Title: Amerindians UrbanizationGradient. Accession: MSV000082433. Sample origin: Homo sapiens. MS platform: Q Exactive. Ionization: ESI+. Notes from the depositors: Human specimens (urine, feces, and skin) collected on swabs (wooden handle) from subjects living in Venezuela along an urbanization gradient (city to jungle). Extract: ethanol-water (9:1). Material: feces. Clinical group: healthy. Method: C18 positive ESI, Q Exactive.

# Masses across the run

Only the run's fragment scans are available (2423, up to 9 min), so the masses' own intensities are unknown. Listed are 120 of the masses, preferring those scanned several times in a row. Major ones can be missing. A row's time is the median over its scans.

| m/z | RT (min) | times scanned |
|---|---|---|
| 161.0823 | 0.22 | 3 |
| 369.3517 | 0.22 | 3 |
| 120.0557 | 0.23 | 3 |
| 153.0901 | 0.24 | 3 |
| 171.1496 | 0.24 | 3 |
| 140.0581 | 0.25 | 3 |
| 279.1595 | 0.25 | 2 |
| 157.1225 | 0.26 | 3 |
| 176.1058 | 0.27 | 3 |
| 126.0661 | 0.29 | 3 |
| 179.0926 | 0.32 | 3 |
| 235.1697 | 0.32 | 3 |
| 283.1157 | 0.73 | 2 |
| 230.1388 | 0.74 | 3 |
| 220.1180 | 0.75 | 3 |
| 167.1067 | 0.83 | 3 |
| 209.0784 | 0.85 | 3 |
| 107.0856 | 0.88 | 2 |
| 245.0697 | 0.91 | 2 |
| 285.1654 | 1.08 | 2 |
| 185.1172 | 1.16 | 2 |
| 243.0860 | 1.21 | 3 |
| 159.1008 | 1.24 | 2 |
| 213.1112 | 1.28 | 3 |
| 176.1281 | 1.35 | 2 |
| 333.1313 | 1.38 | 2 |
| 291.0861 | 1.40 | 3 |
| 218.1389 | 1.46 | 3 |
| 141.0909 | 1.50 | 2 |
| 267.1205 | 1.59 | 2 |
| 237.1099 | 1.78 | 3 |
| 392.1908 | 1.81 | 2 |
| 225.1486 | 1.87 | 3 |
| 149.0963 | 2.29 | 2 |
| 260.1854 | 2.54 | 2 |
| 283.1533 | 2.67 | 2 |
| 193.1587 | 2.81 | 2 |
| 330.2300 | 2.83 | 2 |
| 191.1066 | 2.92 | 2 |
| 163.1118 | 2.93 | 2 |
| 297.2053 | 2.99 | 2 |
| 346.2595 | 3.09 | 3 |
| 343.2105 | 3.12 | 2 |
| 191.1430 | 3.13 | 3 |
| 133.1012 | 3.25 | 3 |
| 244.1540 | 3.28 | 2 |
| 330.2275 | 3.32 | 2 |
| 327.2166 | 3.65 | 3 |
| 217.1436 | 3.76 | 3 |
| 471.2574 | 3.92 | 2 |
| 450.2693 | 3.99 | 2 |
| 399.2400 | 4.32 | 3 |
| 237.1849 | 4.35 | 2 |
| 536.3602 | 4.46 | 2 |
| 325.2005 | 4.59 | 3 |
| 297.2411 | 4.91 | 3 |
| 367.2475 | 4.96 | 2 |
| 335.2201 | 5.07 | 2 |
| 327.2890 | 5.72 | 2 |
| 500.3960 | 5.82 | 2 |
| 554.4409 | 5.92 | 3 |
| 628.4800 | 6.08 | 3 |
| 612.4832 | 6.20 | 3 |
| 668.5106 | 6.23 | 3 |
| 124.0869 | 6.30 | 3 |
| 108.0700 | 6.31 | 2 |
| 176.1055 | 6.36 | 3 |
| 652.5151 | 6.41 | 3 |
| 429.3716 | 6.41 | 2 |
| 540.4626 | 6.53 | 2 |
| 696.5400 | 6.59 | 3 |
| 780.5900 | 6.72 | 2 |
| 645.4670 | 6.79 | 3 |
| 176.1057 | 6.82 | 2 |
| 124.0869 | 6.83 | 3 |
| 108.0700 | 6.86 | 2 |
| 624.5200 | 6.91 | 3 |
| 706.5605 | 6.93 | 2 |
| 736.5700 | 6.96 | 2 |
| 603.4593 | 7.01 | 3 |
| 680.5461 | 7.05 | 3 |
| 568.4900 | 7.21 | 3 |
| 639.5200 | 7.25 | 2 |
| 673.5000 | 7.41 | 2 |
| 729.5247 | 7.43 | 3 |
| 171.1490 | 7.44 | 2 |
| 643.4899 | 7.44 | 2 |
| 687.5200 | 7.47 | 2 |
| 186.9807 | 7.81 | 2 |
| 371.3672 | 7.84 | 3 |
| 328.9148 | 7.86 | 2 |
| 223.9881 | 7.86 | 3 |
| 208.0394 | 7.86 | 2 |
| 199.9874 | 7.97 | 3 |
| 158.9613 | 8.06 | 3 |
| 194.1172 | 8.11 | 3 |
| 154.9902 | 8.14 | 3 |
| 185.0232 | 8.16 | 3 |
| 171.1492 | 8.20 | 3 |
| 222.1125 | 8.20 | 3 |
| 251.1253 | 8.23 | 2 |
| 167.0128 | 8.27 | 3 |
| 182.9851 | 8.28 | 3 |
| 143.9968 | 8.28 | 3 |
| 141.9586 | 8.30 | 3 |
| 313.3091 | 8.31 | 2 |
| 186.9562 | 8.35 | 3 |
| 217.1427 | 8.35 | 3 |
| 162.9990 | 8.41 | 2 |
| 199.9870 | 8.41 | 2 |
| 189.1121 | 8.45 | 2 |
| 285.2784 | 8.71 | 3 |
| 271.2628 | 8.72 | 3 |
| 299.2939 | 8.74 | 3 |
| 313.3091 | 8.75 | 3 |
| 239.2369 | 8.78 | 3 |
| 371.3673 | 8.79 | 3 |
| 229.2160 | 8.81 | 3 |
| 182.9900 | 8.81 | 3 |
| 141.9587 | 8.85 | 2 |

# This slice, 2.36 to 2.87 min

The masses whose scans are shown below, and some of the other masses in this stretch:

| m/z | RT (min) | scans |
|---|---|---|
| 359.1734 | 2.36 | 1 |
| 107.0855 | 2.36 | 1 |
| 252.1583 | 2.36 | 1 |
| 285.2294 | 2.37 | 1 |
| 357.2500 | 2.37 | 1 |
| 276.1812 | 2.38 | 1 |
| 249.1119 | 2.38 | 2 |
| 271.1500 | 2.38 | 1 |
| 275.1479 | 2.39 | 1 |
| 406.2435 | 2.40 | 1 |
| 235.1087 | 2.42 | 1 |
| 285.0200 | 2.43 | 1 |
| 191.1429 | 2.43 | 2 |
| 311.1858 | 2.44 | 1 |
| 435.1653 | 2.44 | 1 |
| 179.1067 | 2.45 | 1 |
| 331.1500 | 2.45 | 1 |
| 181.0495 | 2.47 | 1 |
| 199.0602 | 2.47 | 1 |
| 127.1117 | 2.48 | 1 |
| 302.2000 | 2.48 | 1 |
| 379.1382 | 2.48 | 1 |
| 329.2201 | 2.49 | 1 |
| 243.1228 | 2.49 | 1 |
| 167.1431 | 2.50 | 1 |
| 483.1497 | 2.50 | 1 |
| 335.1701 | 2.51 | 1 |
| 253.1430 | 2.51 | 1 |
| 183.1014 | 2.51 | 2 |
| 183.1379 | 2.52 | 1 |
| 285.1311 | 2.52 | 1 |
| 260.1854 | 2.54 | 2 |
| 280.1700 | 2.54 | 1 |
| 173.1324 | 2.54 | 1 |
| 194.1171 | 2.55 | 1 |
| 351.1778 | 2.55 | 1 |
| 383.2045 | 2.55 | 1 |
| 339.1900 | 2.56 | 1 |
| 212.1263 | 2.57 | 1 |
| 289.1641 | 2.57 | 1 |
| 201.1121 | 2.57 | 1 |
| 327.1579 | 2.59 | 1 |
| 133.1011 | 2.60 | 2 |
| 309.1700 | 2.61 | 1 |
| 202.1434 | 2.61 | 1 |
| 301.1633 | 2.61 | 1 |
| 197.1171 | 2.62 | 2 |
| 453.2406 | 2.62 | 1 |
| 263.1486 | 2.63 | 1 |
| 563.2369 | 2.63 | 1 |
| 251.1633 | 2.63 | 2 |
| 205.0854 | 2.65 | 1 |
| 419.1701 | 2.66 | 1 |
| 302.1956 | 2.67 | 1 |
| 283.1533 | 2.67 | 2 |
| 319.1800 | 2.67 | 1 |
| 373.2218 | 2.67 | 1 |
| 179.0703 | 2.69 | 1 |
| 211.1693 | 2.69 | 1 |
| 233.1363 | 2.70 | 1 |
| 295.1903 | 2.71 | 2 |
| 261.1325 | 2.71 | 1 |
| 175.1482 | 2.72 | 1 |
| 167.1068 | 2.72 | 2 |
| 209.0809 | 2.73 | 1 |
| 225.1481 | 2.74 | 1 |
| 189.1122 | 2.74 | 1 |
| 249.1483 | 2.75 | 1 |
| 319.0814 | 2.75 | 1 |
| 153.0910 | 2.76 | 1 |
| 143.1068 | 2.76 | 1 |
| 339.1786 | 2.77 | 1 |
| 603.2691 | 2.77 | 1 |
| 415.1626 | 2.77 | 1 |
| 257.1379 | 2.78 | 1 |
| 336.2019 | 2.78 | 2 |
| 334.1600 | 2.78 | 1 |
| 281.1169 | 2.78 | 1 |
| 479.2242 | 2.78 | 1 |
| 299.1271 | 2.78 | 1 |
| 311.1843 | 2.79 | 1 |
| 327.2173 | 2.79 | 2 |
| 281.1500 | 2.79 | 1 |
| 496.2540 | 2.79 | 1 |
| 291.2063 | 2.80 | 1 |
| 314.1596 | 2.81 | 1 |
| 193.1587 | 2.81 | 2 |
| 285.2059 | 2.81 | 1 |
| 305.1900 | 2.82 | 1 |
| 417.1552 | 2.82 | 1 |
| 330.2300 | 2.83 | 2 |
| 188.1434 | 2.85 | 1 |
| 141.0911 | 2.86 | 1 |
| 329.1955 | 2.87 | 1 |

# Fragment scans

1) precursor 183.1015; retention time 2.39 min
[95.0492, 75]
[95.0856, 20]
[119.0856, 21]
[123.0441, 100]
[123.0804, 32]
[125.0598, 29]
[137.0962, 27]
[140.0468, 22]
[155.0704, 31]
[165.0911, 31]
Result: The ion is C10H15O3+. Estimated probability 1.00.
Annotated peaks:
- 165.0911 C10H13O2+ loss of H2O
- 155.0704 C8H11O3+ loss of C2H4
- 140.0468 C7H8O3+•
- 137.0962 C9H13O+ loss of CH2O2
- 125.0598 C7H9O2+ loss of C3H6O
- 123.0441 C7H7O2+ loss of C3H8O
- 119.0856 C9H11+ loss of CH2O2 + H2O
- 95.0856 C7H11+ loss of C3H4O3
- 95.0492 C6H7O+ loss of C4H8O2

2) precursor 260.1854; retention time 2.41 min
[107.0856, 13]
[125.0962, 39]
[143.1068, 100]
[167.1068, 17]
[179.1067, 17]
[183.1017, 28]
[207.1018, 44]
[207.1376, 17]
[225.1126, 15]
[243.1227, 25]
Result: C13H26NO4+; most likely C13H22O4 as [M+NH4]+. No structure assigned. Estimated probability 0.92.
Annotated peaks:
- 207.1376 C13H19O2+ loss of 2 H2O + NH3
- 183.1017 C10H15O3+
- 179.1067 C11H15O2+
- 167.1068 C10H15O2+
- 143.1068 C8H15O2+
- 107.0856 C8H11+

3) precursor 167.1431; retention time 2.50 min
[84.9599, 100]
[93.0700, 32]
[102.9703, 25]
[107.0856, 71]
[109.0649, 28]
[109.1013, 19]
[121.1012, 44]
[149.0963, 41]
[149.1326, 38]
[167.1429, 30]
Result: C11H19O+; most likely C11H18O as [M+H]+. No structure assigned. Estimated probability 0.74.
Annotated peaks:
- 167.1429 C11H19O+ precursor
- 149.1326 C11H17+ loss of H2O
- 109.1013 C8H13+ loss of C3H6O
- 109.0649 C7H9O+ loss of C4H10
- 107.0856 C8H11+ loss of C3H8O
- 93.0700 C7H9+ loss of C4H10O

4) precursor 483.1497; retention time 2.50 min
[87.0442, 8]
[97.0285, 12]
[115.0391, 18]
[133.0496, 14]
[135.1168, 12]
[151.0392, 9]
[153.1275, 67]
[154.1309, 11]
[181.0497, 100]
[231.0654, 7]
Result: C22H27O12+; most likely C22H26O12 as [M+H]+. No structure assigned. Estimated probability 0.99. Likely class: Tannins.
Annotated peaks:
- 231.0654 C13H11O4+
- 181.0497 C9H9O4+
- 153.1275 C10H17O+
- 151.0392 C8H7O3+
- 133.0496 C5H9O4+
- 115.0391 C5H7O3+
- 97.0285 C5H5O2+
- 87.0442 C4H7O2+
Possible structures for C22H26O12 [M+H]+ (probability):
- 13% COc1cc(OC2OC(COC(=O)c3cc(OC)c(O)c(OC)c3)C(O)C(O)C2O)ccc1O
- 7% 4-Hydroxy-2-methoxyphenol 1-O-(6-O-syringoyl)glucoside, COc1cc(O)ccc1OC1OC(COC(=O)c2cc(OC)c(O)c(OC)c2)C(O)C(O)C1O
- 80% something else

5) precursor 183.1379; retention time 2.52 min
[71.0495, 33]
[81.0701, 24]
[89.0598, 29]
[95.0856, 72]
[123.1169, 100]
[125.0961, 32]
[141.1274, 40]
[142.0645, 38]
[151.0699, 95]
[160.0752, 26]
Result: C11H19O2+; most likely C11H18O2 as [M+H]+. No structure assigned. Estimated probability 0.82.
Annotated peaks:
- 141.1274 C9H17O+ loss of C2H2O
- 123.1169 C9H15+ loss of C2H4O2
- 95.0856 C7H11+ loss of C4H8O2
- 81.0701 C6H9+
- 71.0495 C4H7O+

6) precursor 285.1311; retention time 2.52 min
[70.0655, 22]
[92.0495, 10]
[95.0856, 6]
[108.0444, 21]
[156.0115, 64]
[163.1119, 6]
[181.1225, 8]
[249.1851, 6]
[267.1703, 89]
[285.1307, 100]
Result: By mass alone: 95.0856 C7H11+, 92.0495 C6H6N+, 70.0655 C4H8N+. Possible markers: 70.0655 (proline immonium).

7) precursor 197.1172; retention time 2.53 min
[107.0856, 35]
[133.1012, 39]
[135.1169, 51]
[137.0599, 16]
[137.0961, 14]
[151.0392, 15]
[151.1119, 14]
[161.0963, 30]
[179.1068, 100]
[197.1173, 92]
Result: [M+H]+ of Loliolide (C11H16O3); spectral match. C12=CC(=O)OC1(C)CC(O)CC2(C)C. Class: Organoheterocyclic compounds / Benzofurans.
Annotated peaks:
- 197.1173 C11H17O3+ precursor
- 179.1068 C11H15O2+ loss of H2O
- 161.0963 C11H13O+ loss of 2 H2O
- 151.1119 C10H15O+ loss of CH2O2
- 137.0961 C9H13O+ loss of C2H4O2
- 137.0599 C8H9O2+ loss of C3H8O
- 107.0856 C8H11+ loss of C3H6O3

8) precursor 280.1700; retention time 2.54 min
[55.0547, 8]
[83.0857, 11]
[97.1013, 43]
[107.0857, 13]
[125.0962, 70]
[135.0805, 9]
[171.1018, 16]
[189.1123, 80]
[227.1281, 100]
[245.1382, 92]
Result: By mass alone: 107.0857 C8H11+, 97.1013 C7H13+, 83.0857 C6H11+, 55.0547 C4H7+.

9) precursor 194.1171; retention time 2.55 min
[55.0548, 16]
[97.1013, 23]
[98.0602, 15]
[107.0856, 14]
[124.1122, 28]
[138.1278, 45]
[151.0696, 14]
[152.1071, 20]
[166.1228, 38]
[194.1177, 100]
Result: Best ion formula, uncertain: C11H16NO2+. Estimated probability 0.74.
Annotated peaks:
- 194.1177 C11H16NO2+ precursor
- 166.1228 C10H16NO+ loss of CO
- 152.1071 C9H14NO+ loss of C2H2O
- 138.1278 C9H16N+ loss of C2O2
- 124.1122 C8H14N+ loss of C3H2O2
- 107.0856 C8H11+ loss of C3H5NO2
- 98.0602 C5H8NO+ loss of C6H8O
- 97.1013 C7H13+ loss of C4H3NO2
- 55.0548 C4H7+

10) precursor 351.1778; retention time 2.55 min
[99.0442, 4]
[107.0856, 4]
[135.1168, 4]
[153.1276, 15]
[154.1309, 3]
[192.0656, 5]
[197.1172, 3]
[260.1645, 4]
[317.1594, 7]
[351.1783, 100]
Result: By mass alone: 153.1276 C10H17O+, 107.0856 C8H11+, 99.0442 C5H7O2+.

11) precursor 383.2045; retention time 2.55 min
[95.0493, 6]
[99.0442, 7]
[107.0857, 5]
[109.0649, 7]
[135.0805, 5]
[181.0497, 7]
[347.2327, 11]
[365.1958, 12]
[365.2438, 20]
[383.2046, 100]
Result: Mass differences fit H2O to 365.1958. By mass alone: 107.0857 C8H11+, 99.0442 C5H7O2+.

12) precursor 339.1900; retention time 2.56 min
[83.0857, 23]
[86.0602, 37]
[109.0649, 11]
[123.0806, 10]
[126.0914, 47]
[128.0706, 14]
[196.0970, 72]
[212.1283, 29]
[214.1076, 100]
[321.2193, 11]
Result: Best ion formula, uncertain: C17H27N2O5+. Another ion of the same compound would help confirm this. Estimated probability 0.60.
Annotated peaks:
- 214.1076 C10H16NO4+
- 212.1283 C11H18NO3+
- 196.0970 C10H14NO3+
- 128.0706 C6H10NO2+
- 126.0914 C7H12NO+
- 109.0649 C7H9O+
- 86.0602 C4H8NO+
- 83.0857 C6H11+

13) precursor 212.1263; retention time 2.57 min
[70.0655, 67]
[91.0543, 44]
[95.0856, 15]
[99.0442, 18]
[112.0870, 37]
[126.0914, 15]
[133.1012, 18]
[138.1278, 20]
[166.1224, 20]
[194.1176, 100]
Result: C11H18NO3+; most likely C11H17NO3 as [M+H]+. No structure assigned. Estimated probability 0.73.
Annotated peaks:
- 194.1176 C11H16NO2+ loss of H2O
- 166.1224 C10H16NO+ loss of CH2O2
- 138.1278 C9H16N+ loss of C2H2O3
- 126.0914 C7H12NO+ loss of C4H6O2
- 99.0442 C5H7O2+
- 95.0856 C7H11+
- 91.0543 C7H7+
- 70.0655 C4H8N+

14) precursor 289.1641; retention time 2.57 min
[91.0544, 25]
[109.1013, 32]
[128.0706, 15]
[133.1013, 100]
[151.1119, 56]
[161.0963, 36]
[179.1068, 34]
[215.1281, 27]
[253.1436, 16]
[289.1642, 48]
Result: Tentatively the lipid MG 11:2;O2 (C14H24O6, [M+H]+). Estimated probability 0.56.
Annotated peaks:
- 289.1642 C14H25O6+ precursor
- 253.1436 C14H21O4+ loss of 2 H2O
- 215.1281 C11H19O4+ loss of C3H6O2
- 179.1068 C11H15O2+
- 161.0963 C11H13O+
- 151.1119 C10H15O+
- 109.1013 C8H13+
- 91.0544 C7H7+

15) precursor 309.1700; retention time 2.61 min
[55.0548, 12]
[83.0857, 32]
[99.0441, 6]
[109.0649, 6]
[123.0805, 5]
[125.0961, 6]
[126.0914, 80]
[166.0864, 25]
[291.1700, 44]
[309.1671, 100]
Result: By mass alone: 83.0857 C6H11+, 55.0548 C4H7+.

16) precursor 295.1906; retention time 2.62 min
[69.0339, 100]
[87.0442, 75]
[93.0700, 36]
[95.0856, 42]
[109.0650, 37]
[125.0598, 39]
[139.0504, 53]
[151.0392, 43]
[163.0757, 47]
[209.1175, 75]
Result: C17H27O4+; most likely C17H26O4 as [M+H]+. No structure assigned. Estimated probability 0.88.
Annotated peaks:
- 209.1175 C12H17O3+ loss of C5H10O
- 163.0757 C10H11O2+
- 151.0392 C8H7O3+
- 125.0598 C7H9O2+
- 109.0650 C7H9O+
- 95.0856 C7H11+
- 93.0700 C7H9+
- 87.0442 C4H7O2+
- 69.0339 C4H5O+
Possible structures for C17H26O4 [M+H]+ (probability):
- 6% Phytuberin, CC(=O)OC(C)(C)C1CCC2(C)COC3(C)C=COC23C1
- 4% C=C(C)CCC1OC2CC3OCC=C(C)C3OC2CC1O
- 90% something else

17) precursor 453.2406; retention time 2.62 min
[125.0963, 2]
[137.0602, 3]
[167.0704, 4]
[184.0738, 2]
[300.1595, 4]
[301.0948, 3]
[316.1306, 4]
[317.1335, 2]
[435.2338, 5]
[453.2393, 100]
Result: Unknown.

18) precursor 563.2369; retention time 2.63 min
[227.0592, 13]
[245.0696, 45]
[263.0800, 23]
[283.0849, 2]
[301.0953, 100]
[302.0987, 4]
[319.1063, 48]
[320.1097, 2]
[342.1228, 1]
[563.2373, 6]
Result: Candidate ion formulas, none certain: C29H36N2NaO8+ 0.19.

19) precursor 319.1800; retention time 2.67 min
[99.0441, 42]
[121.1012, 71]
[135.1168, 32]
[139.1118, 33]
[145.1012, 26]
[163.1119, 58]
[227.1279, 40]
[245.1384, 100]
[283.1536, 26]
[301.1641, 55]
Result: By mass alone: 145.1012 C11H13+.

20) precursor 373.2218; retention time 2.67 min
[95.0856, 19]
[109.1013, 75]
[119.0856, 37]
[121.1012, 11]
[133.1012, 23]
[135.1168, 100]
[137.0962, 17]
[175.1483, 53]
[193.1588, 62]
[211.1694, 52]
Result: C19H33O7+; most likely C19H32O7 as [M+H]+. No structure assigned. Estimated probability 0.98. Likely class: Fatty Acyls.
Annotated peaks:
- 211.1694 C13H23O2+
- 193.1588 C13H21O+
- 175.1483 C13H19+
- 137.0962 C9H13O+
- 119.0856 C9H11+
- 109.1013 C8H13+
- 95.0856 C7H11+
Possible structures for C19H32O7 [M+H]+ (probability):
- 12% CC1=CC(=O)CC(C)(C)C1CCC(C)OC1OC(CO)C(O)C(O)C1O
- 88% something else

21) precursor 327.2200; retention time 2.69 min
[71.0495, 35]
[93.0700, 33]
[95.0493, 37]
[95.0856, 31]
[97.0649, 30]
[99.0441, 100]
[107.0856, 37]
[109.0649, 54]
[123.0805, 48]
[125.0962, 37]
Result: By mass alone: 107.0856 C8H11+, 95.0856 C7H11+, 93.0700 C7H9+, 71.0495 C4H7O+.

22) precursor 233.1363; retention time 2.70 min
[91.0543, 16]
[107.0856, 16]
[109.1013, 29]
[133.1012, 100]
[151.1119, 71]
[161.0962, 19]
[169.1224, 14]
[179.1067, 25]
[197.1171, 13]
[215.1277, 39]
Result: By mass alone: 109.1013 C8H13+, 107.0856 C8H11+, 91.0543 C7H7+. Possible markers: 91.0543 (benzyl or tropylium).

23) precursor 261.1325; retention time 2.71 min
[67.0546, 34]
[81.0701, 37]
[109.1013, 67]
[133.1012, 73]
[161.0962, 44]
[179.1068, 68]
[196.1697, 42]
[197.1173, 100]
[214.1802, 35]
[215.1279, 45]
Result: C12H21O6+; most likely C12H20O6 as [M+H]+. No structure assigned. Estimated probability 0.83.
Annotated peaks:
- 215.1279 C11H19O4+ loss of CH2O2
- 197.1173 C11H17O3+ loss of CH2O2 + H2O
- 179.1068 C11H15O2+
- 161.0962 C11H13O+
- 109.1013 C8H13+
- 81.0701 C6H9+
- 67.0546 C5H7+

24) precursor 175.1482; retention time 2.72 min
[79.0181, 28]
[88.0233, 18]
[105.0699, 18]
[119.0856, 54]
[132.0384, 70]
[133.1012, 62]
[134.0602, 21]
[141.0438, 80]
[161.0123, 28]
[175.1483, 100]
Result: Best ion formula, uncertain: C13H19+.

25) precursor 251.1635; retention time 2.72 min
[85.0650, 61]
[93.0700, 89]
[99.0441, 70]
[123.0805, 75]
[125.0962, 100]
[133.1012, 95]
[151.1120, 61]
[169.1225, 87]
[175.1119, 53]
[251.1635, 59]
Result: The ion is C15H23O3+. Estimated probability 1.00.
Annotated peaks:
- 251.1635 C15H23O3+ precursor
- 175.1119 C12H15O+ loss of C3H8O2
- 169.1225 C10H17O2+ loss of C5H6O
- 151.1120 C10H15O+
- 99.0441 C5H7O2+
- 93.0700 C7H9+
- 85.0650 C5H9O+

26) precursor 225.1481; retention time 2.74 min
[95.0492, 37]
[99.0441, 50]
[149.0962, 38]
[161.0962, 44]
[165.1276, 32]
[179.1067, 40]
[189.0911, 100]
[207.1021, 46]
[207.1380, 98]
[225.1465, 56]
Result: Mass differences fit H2O to 207.1380, C2H6O to 179.1067, C2H4O2 to 165.1276.

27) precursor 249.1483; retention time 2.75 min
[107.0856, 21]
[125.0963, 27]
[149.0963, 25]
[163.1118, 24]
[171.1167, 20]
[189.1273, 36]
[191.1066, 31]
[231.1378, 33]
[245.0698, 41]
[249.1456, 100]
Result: Mass differences fit H2O to 231.1378, C2H4O2 to 189.1273. By mass alone: 171.1167 C13H15+, 107.0856 C8H11+.

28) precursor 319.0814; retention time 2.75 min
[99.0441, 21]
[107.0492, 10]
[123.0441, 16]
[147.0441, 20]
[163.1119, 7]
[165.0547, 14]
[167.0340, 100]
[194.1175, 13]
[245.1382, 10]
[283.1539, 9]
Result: C16H15O7+; most likely C16H14O7 as [M+H]+. No structure assigned. Estimated probability 0.95. Likely class: Flavonoids.
Annotated peaks:
- 167.0340 C8H7O4+
- 165.0547 C9H9O3+
- 147.0441 C9H7O2+
- 123.0441 C7H7O2+
- 107.0492 C7H7O+
- 99.0441 C5H7O2+
Possible structures for C16H14O7 [M+H]+ (probability):
- 9% O=Cc1c(O)cc(O)c2c1OC(c1ccc(O)c(O)c1)C(O)C2
- 8% O=Cc1c(O)cc2c(c1O)CC(O)C(c1ccc(O)c(O)c1)O2
- 83% something else

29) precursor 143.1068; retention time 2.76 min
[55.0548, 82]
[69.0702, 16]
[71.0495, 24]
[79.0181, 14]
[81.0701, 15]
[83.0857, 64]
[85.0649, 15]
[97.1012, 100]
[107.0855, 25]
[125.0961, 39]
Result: The ion is C8H15O2+. Estimated probability 1.00.
Annotated peaks:
- 107.0855 C8H11+ loss of 2 H2O
- 97.1012 C7H13+ loss of CH2O2
- 85.0649 C5H9O+ loss of C3H6O
- 83.0857 C6H11+ loss of C2H4O2
- 81.0701 C6H9+ loss of C2H6O2
- 71.0495 C4H7O+ loss of C4H8O
- 69.0702 C5H9+ loss of C3H6O2
- 55.0548 C4H7+ loss of C4H8O2

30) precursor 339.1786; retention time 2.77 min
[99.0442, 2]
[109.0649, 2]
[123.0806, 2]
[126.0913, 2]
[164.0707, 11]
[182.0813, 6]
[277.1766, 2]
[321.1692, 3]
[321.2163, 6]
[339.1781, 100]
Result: Mass differences fit H2O to 321.1692. By mass alone: 99.0442 C5H7O2+.

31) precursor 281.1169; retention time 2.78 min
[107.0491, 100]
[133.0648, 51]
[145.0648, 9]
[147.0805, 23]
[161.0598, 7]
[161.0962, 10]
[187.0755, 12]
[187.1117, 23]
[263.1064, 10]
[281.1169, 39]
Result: The ion is C18H17O3+. Estimated probability 1.00.
Annotated peaks:
- 281.1169 C18H17O3+ precursor
- 263.1064 C18H15O2+ loss of H2O
- 187.0755 C12H11O2+ loss of C6H6O
- 161.0962 C11H13O+
- 161.0598 C10H9O2+
- 147.0805 C10H11O+
- 145.0648 C10H9O+
- 133.0648 C9H9O+
- 107.0491 C7H7O+

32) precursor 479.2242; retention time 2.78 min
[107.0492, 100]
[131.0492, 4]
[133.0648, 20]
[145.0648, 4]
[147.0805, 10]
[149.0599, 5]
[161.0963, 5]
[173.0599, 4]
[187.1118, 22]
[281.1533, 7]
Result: [M+H]+ of C25H34O9; a weak lead is OCC1OC(OC(CCc2ccc(O)cc2)CC(O)CCc2ccc(O)cc2)C(O)C(O)C1O or something close to it. Estimated probability 0.51.
Annotated peaks:
- 281.1533 C19H21O2+
- 187.1118 C13H15O+
- 173.0599 C11H9O2+
- 161.0963 C11H13O+
- 149.0599 C9H9O2+
- 147.0805 C10H11O+
- 145.0648 C10H9O+
- 133.0648 C9H9O+
- 131.0492 C9H7O+
- 107.0492 C7H7O+
Possible structures for C25H34O9 [M+H]+ (probability):
- 19% OCC1OC(OC(CCc2ccc(O)cc2)CC(O)CCc2ccc(O)cc2)C(O)C(O)C1O
- 81% something else

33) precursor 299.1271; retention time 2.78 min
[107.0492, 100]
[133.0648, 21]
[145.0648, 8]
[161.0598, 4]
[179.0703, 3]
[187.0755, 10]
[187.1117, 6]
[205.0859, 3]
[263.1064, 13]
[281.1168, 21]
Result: Formula C18H18O4, ion [M+H]+. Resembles Enterolactone (Oc1cccc(CC2COC(=O)C2Cc2cccc(O)c2)c1) but not peak for peak; possibly an isomer. Belongs to Lignans, neolignans and related compounds > Furanoid lignans.
Annotated peaks:
- 281.1168 C18H17O3+ loss of H2O
- 263.1064 C18H15O2+ loss of 2 H2O
- 187.0755 C12H11O2+
- 161.0598 C10H9O2+
- 145.0648 C10H9O+
- 133.0648 C9H9O+
- 107.0492 C7H7O+

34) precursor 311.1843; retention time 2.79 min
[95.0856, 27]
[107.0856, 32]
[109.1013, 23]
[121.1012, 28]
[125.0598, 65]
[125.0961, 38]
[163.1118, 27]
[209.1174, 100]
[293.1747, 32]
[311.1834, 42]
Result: Best ion formula, uncertain: C17H27O5+. This scan alone may not settle the call. Estimated probability 0.74.
Annotated peaks:
- 311.1834 C17H27O5+ precursor
- 293.1747 C17H25O4+ loss of H2O
- 209.1174 C12H17O3+
- 163.1118 C11H15O+
- 125.0598 C7H9O2+
- 109.1013 C8H13+
- 107.0856 C8H11+
- 95.0856 C7H11+

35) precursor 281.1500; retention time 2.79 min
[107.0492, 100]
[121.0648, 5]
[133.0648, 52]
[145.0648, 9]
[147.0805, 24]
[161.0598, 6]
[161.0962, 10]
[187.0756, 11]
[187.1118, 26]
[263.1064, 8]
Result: Candidate ion formulas, none certain: C14H21N2O4+ 0.38.

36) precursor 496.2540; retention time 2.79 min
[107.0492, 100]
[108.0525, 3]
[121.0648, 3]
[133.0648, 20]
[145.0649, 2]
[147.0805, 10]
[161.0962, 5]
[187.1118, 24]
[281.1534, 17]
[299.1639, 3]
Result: [M+NH4]+ of C25H34O9; a weak lead is OCC1OC(OC(CCc2ccc(O)cc2)CC(O)CCc2ccc(O)cc2)C(O)C(O)C1O or something close to it. Estimated probability 0.52.
Annotated peaks:
- 187.1118 C13H15O+
- 161.0962 C11H13O+
- 147.0805 C10H11O+
- 133.0648 C9H9O+
- 107.0492 C7H7O+

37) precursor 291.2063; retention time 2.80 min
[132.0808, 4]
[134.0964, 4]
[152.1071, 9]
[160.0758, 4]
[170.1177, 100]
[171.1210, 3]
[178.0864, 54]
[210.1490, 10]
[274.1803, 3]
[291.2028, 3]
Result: Best ion formula, uncertain: C17H27N2O2+. Estimated probability 0.81.
Annotated peaks:
- 210.1490 C12H20NO2+ loss of C5H7N
- 178.0864 C10H12NO2+
- 170.1177 C9H16NO2+
- 160.0758 C10H10NO+
- 152.1071 C9H14NO+
- 134.0964 C9H12N+

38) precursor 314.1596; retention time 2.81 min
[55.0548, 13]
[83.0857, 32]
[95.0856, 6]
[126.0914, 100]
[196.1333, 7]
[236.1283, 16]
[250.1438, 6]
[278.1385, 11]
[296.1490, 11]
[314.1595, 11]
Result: C15H24NO6+; most likely C15H23NO6 as [M+H]+. No structure assigned. Estimated probability 0.79.
Annotated peaks:
- 314.1595 C15H24NO6+ precursor
- 296.1490 C15H22NO5+ loss of H2O
- 278.1385 C15H20NO4+ loss of 2 H2O
- 250.1438 C14H20NO3+ loss of CH2O2 + H2O
- 236.1283 C13H18NO3+ loss of C2H6O3
- 196.1333 C11H18NO2+
- 126.0914 C7H12NO+
- 95.0856 C7H11+
- 83.0857 C6H11+
- 55.0548 C4H7+

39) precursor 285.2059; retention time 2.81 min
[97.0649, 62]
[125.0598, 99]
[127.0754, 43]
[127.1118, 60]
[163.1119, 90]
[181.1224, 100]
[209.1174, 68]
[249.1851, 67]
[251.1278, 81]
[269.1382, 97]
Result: The ion is C16H29O4+. Estimated probability 0.93.
Annotated peaks:
- 249.1851 C16H25O2+ loss of 2 H2O
- 181.1224 C11H17O2+
- 127.1118 C8H15O+
- 127.0754 C7H11O2+
- 125.0598 C7H9O2+
- 97.0649 C6H9O+

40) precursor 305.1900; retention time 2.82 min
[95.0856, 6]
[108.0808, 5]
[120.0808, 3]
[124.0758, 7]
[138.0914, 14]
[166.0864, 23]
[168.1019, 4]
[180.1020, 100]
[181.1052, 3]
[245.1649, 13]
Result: By mass alone: 95.0856 C7H11+.

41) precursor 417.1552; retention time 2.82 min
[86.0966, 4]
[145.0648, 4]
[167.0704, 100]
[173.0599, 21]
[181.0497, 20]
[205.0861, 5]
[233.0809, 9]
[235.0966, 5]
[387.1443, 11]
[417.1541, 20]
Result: The ion is C22H25O8+. Estimated probability 0.97.
Annotated peaks:
- 417.1541 C22H25O8+ precursor
- 387.1443 C21H23O7+ loss of CH2O
- 235.0966 C13H15O4+
- 233.0809 C13H13O4+
- 205.0861 C12H13O3+
- 181.0497 C9H9O4+
- 173.0599 C11H9O2+
- 167.0704 C9H11O3+
- 145.0648 C10H9O+

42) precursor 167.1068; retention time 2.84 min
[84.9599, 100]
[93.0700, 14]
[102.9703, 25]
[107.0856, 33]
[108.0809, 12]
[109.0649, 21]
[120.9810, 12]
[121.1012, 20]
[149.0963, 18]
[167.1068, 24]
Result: C10H15O2+; most likely C10H14O2 as [M+H]+. No structure assigned.

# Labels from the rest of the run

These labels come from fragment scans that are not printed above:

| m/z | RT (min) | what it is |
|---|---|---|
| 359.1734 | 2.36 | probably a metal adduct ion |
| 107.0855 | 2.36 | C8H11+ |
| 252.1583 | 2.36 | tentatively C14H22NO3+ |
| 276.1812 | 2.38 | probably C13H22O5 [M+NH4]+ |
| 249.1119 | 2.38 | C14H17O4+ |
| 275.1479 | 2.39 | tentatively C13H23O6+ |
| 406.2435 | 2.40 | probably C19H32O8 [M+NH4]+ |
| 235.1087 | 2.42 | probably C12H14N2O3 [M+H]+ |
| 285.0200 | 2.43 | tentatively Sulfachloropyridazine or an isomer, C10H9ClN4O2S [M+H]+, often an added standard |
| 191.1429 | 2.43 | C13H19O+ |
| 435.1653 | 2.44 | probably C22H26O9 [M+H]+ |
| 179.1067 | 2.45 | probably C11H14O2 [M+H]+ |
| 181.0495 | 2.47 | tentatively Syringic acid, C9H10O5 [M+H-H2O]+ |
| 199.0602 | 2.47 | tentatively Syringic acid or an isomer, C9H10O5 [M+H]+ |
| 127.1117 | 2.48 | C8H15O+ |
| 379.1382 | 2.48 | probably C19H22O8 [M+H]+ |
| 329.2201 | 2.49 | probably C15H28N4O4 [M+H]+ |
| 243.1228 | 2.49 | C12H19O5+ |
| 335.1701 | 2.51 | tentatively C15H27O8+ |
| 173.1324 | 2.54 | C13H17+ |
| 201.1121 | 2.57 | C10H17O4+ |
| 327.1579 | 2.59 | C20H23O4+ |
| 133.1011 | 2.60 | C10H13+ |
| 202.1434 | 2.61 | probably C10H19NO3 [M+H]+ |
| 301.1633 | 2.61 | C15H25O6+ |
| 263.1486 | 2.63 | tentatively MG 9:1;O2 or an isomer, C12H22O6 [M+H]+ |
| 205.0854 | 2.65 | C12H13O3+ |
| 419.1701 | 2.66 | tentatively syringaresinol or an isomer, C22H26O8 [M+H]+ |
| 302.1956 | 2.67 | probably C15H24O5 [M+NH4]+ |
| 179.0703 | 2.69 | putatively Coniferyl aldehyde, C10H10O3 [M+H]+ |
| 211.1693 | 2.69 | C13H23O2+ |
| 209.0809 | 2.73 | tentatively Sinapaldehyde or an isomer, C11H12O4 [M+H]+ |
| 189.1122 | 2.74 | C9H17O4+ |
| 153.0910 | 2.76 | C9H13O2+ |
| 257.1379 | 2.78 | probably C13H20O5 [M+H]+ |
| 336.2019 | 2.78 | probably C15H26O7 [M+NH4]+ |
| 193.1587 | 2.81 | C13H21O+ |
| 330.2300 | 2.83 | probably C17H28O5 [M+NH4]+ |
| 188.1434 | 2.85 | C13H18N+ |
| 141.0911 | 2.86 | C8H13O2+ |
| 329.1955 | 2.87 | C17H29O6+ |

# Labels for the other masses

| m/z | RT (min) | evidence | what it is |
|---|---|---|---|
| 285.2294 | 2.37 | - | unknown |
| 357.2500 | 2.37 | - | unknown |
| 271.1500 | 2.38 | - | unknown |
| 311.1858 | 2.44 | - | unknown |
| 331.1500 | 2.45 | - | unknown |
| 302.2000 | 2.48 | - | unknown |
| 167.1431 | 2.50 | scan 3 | probably C11H18O [M+H]+ |
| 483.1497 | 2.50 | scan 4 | probably C22H26O12 [M+H]+ |
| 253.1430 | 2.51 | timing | probably [M+H-2H2O]+ of the molecule that gives 289.1641 (tentatively MG 11:2;O2) |
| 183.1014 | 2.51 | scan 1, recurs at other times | C10H15O3+ (perhaps background, or a peak's tail) |
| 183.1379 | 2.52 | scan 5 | probably C11H18O2 [M+H]+ |
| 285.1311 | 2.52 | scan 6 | unknown |
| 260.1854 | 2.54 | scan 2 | probably C13H22O4 [M+NH4]+ |
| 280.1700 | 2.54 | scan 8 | unknown |
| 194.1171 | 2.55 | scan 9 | tentatively C11H16NO2+ |
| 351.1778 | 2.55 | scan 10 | unknown |
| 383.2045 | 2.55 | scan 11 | unknown |
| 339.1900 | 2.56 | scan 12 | tentatively C17H27N2O5+ |
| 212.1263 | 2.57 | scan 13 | probably C11H17NO3 [M+H]+ |
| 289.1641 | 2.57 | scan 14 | tentatively MG 11:2;O2, C14H24O6 [M+H]+ |
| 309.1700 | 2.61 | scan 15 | unknown |
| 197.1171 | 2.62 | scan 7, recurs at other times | putatively Loliolide, C11H16O3 [M+H]+ (perhaps background, or a peak's tail) |
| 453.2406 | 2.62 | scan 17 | unknown |
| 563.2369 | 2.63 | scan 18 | unknown |
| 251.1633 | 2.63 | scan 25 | C15H23O3+ |
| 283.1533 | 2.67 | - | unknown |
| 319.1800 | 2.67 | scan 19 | unknown |
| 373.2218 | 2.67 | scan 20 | probably C19H32O7 [M+H]+ |
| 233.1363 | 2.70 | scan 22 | unknown |
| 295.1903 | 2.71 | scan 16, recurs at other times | probably C17H26O4 [M+H]+ (perhaps background, or a peak's tail) |
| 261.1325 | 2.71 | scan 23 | probably C12H20O6 [M+H]+ |
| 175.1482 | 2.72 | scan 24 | tentatively C13H19+ |
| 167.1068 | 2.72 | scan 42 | probably C10H14O2 [M+H]+ |
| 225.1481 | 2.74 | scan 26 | unknown |
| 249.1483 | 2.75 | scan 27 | unknown |
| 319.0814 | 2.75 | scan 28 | probably C16H14O7 [M+H]+ |
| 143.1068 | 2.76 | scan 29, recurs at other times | C8H15O2+ (perhaps background, or a peak's tail) |
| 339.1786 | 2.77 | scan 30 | unknown |
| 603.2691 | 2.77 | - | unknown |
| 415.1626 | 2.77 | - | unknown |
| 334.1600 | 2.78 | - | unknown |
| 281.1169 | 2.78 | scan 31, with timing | probably [M+H-H2O]+ of the molecule that gives 299.1271 (tentatively Enterolactone or an isomer) |
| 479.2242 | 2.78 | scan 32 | tentatively OCC1OC(OC(CCc2ccc(O)cc2)CC(O)CCc2ccc(O)cc2)C(O)C(O)C1O or an isomer, C25H34O9 [M+H]+ |
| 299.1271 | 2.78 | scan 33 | tentatively Enterolactone or an isomer, C18H18O4 [M+H]+ |
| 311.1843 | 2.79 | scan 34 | tentatively C17H27O5+ |
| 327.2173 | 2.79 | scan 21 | unknown |
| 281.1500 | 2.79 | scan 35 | unknown |
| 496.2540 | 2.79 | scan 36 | tentatively OCC1OC(OC(CCc2ccc(O)cc2)CC(O)CCc2ccc(O)cc2)C(O)C(O)C1O or an isomer, C25H34O9 [M+NH4]+ |
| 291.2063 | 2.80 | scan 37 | tentatively C17H27N2O2+ |
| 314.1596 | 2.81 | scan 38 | probably C15H23NO6 [M+H]+ |
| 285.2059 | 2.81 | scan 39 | C16H29O4+ |
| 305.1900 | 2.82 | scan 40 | unknown |
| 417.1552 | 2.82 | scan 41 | C22H25O8+ |

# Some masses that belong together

- At 2.57 min, 2 masses probably come from one molecule, tentatively MG 11:2;O2 (C14H24O6): 289.1641 [M+H]+ and 253.1430 [M+H-2H2O]+.
- At 2.78 min, 2 masses probably come from one molecule, tentatively Enterolactone or an isomer (C18H18O4): 299.1271 [M+H]+ and 281.1169 [M+H-H2O]+.